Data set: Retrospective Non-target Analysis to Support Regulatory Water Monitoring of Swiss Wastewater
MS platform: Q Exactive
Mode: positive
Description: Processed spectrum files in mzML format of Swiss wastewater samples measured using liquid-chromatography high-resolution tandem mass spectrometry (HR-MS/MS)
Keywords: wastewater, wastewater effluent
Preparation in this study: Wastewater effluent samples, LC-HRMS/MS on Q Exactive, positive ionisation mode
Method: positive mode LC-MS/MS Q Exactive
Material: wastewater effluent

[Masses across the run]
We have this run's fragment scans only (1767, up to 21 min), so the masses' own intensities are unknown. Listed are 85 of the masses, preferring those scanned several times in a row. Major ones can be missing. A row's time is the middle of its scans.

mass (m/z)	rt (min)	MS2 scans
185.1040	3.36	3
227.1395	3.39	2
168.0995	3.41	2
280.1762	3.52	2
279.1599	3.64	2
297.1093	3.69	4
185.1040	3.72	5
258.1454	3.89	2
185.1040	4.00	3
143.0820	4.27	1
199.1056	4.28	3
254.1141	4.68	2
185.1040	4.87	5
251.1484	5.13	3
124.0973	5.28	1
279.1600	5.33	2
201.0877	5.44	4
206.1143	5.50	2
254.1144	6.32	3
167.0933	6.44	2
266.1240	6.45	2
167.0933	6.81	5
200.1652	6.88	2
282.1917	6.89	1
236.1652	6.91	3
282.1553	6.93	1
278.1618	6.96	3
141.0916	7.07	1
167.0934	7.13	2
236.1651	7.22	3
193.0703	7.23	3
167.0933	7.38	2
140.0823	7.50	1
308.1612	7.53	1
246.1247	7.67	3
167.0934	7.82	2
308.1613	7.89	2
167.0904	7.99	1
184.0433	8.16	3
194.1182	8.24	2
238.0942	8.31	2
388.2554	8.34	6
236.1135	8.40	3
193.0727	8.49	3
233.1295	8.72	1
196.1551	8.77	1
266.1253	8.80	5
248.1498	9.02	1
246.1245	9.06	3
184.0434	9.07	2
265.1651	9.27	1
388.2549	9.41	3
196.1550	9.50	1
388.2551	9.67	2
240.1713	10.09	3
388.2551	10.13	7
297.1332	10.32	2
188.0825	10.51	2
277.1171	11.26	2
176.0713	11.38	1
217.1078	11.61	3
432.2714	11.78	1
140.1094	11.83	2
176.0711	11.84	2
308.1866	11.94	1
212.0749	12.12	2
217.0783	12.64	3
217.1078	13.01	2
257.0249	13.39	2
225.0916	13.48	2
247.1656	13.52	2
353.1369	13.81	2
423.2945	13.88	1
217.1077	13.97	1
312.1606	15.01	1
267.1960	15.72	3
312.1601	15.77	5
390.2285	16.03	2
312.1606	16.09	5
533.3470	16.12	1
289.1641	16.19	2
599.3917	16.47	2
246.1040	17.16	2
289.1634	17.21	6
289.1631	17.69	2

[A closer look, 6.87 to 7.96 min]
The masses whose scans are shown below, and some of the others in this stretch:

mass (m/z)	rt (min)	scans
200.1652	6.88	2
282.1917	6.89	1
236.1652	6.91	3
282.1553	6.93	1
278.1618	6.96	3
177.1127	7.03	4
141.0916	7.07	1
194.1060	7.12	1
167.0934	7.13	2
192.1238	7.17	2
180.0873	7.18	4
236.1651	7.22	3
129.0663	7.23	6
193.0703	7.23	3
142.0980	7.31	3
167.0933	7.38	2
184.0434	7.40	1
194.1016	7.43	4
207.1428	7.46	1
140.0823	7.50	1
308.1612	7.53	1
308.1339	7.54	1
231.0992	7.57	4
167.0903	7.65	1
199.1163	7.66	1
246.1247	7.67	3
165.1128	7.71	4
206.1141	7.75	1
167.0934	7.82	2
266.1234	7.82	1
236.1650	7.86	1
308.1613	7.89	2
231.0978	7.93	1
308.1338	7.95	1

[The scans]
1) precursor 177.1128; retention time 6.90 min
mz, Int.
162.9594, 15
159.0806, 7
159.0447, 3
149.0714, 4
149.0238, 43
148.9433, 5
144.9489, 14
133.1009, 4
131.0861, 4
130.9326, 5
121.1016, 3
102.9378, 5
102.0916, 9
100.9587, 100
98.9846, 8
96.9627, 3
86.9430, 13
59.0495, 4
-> Ion formula probably C8H17O4+. This spectrum alone may not be enough to confirm it. Much of the strong signal is not assigned to this ion.

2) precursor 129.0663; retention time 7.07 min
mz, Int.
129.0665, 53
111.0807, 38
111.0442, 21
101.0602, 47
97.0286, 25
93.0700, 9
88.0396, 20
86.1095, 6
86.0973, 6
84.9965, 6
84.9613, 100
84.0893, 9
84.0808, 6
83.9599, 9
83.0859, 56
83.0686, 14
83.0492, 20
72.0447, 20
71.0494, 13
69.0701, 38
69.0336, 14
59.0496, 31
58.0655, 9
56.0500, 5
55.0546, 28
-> Ion formula C5H9N2O2+; adduct and structure open.

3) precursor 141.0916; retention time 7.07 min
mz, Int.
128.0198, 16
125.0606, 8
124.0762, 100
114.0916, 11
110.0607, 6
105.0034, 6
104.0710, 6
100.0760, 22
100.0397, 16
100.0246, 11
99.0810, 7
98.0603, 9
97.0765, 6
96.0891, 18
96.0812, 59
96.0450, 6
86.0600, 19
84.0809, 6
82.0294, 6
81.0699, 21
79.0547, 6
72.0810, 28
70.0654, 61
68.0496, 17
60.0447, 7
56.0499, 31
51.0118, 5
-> Neutral losses: C2H4O2 to 81.0699. Low-mass fragments fit 110.0607 C6H8NO+, 100.0760 C5H10NO+, 99.0810 C6H11O+, 98.0603 C5H8NO+, 97.0765 C5H9N2+, 96.0812 C6H10N+, 96.0450 C5H6NO+, 86.0600 C4H8NO+, 84.0809 C5H10N+, 82.0294 C4H4NO+, 81.0699 C6H9+, 79.0547 C6H7+, 72.0810 C4H10N+, 70.0654 C4H8N+, 68.0496 C4H6N+. Possible markers: 70.0654 (proline immonium).

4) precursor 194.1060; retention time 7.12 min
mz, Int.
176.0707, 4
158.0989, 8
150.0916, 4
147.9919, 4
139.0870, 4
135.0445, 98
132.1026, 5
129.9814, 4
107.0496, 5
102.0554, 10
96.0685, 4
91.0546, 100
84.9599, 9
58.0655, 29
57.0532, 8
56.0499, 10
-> Low-mass fragments fit 58.0655 C3H8N+, 56.0499 C3H6N+.

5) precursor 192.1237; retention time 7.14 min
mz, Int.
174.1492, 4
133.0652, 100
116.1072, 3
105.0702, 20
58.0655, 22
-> Ion formula probably C8H18NO4+. This spectrum alone may not be enough to confirm it.

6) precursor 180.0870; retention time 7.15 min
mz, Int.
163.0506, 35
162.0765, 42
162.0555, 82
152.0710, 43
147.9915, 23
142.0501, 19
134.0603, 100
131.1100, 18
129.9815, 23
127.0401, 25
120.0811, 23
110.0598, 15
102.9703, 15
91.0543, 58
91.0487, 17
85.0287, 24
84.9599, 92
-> Neutral losses: H2O to 162.0765. Low-mass fragments fit 162.0765 C6H12NO4+.

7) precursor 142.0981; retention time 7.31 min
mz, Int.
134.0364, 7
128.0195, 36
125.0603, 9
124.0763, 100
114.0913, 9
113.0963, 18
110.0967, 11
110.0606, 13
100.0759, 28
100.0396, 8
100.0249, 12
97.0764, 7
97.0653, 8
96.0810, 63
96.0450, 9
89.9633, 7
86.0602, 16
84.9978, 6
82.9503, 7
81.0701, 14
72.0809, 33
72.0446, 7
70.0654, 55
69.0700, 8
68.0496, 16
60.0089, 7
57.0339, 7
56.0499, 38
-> Ion formula C6H12N3O+; adduct and structure open. Possibly formed in the source.

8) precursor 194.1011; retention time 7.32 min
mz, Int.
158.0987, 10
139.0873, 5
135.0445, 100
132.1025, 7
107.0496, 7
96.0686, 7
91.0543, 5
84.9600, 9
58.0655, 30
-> Ion formula probably C10H13N2O2+. The selected precursor is its M+1 isotope peak. Estimated probability 0.86.

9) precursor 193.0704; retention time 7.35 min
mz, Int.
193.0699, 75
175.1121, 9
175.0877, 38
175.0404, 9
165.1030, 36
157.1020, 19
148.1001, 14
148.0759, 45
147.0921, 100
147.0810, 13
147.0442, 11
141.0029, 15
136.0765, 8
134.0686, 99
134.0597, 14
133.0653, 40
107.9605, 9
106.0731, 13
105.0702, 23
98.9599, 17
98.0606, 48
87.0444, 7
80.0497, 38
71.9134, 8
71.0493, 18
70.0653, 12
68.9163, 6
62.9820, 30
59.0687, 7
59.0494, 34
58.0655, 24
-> Low-mass fragments fit 105.0702 C8H9+, 98.0606 C5H8NO+, 87.0444 C4H7O2+, 80.0497 C5H6N+, 71.0493 C4H7O+, 70.0653 C4H8N+, 59.0494 C3H7O+, 58.0655 C3H8N+.

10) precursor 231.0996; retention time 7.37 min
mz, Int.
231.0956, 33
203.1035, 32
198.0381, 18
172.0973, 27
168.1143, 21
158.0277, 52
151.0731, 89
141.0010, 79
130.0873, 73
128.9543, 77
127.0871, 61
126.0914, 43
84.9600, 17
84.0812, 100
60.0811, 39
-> Neutral losses: CO to 203.1035. Low-mass fragments fit 172.0973 C8H14NO3+, 127.0871 C6H11N2O+, 126.0914 C7H12NO+, 84.0812 C5H10N+, 60.0811 C3H10N+. Possible markers: 84.0812 (lysine or pipecolate immonium).

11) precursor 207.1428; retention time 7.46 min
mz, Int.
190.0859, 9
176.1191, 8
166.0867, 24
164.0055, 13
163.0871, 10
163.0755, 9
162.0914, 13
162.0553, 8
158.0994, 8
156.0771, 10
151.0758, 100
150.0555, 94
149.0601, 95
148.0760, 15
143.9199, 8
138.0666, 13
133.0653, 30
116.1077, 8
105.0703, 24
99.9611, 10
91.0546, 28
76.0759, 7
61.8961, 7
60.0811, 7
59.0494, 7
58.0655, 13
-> Low-mass fragments fit 59.0494 C3H7O+.

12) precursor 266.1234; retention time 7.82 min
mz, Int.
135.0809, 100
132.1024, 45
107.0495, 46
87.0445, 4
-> Tentative formulas, best first: C10H20NO7+, score 0.51. Under C10H20NO7+: fragments: 135.0809 C9H11O+, 107.0495 C7H7O+, 87.0445 C4H7O2+.

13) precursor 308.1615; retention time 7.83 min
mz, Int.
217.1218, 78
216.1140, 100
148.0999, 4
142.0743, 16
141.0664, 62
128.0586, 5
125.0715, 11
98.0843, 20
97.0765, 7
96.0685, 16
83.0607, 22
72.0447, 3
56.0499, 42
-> Tentative formulas, best first: C15H22N3O4+, score 0.79. The first would be C15H21N3O4 as [M+H]+. Under C15H22N3O4+: peaks explained: 216.1140 C12H14N3O+, 141.0664 C6H9N2O2+, 125.0715 C6H9N2O+, 97.0765 C5H9N2+, 83.0607 C4H7N2+, 56.0499 C3H6N+.

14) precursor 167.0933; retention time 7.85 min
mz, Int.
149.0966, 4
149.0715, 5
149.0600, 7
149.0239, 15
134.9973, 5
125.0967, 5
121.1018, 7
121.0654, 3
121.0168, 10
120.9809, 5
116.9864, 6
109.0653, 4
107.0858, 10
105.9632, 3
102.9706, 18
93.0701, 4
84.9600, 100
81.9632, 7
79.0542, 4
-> Low-mass fragments fit 121.1018 C9H13+, 107.0858 C8H11+.

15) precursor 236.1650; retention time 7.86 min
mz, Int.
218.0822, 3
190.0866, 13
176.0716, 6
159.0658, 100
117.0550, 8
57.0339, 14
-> Low-mass fragments fit 57.0339 C3H5O+.

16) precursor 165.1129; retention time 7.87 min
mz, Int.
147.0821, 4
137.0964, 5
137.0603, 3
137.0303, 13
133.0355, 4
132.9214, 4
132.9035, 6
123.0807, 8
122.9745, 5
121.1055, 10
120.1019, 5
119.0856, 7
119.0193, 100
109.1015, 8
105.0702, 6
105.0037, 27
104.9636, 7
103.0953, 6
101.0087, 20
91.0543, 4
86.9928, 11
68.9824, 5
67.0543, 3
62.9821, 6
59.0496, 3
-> Ion formula probably C7H17O4+. This spectrum alone may not be enough to confirm it. Much of the strong signal is not assigned to this ion.

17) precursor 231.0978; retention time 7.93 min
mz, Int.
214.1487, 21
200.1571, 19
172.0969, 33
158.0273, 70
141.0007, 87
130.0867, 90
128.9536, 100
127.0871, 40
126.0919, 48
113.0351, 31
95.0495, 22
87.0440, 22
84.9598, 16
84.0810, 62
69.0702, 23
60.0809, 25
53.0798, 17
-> Ion formula C9H15N2O5+; adduct and structure open. This scan alone may not settle the call. Estimated probability 0.94.
Assigned peaks: 60.0809 = C3H10N+; 69.0702 = C5H9+; 84.0810 = C5H10N+; 87.0440 = C4H7O2+; 95.0495 = C6H7O+; 113.0351 = C4H5N2O2+; 126.0919 = C7H12NO+; 127.0871 = C6H11N2O+; 130.0867 = C6H12NO2+; 172.0969 = C8H14NO3+

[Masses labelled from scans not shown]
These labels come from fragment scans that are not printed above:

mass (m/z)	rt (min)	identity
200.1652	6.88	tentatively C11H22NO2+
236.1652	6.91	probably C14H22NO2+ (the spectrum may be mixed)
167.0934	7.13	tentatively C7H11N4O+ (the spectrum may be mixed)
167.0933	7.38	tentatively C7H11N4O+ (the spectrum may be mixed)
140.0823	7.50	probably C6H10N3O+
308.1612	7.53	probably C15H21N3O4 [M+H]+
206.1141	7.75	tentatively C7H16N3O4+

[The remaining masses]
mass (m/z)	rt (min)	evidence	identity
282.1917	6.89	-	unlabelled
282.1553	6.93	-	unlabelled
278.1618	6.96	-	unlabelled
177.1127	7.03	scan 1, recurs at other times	tentatively C8H17O4+ (the spectrum may be mixed) (perhaps background, or a peak's tail)
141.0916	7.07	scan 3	unlabelled
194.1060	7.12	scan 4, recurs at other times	unlabelled (perhaps background, or a peak's tail)
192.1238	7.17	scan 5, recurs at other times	tentatively C8H18NO4+ (perhaps background, or a peak's tail)
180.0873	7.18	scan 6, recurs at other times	unlabelled (perhaps background, or a peak's tail)
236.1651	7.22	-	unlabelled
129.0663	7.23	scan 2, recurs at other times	probably C5H9N2O2+ (perhaps background, or a peak's tail)
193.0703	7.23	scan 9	unlabelled
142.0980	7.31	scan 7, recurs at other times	probably C6H12N3O+ (perhaps background, or a peak's tail)
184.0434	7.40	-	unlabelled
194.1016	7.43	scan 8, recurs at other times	perhaps an isotope peak of C10H13N2O2+ (perhaps background, or a peak's tail)
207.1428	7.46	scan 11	unlabelled
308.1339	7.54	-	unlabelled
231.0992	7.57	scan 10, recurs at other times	unlabelled (perhaps background, or a peak's tail)
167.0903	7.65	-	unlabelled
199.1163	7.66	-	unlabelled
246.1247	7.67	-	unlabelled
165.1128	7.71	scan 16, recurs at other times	tentatively C7H17O4+ (the spectrum may be mixed) (perhaps background, or a peak's tail)
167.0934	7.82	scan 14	unlabelled
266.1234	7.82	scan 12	unlabelled
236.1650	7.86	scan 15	unlabelled
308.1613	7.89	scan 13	unlabelled
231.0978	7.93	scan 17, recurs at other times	probably C9H15N2O5+ (perhaps background, or a peak's tail)
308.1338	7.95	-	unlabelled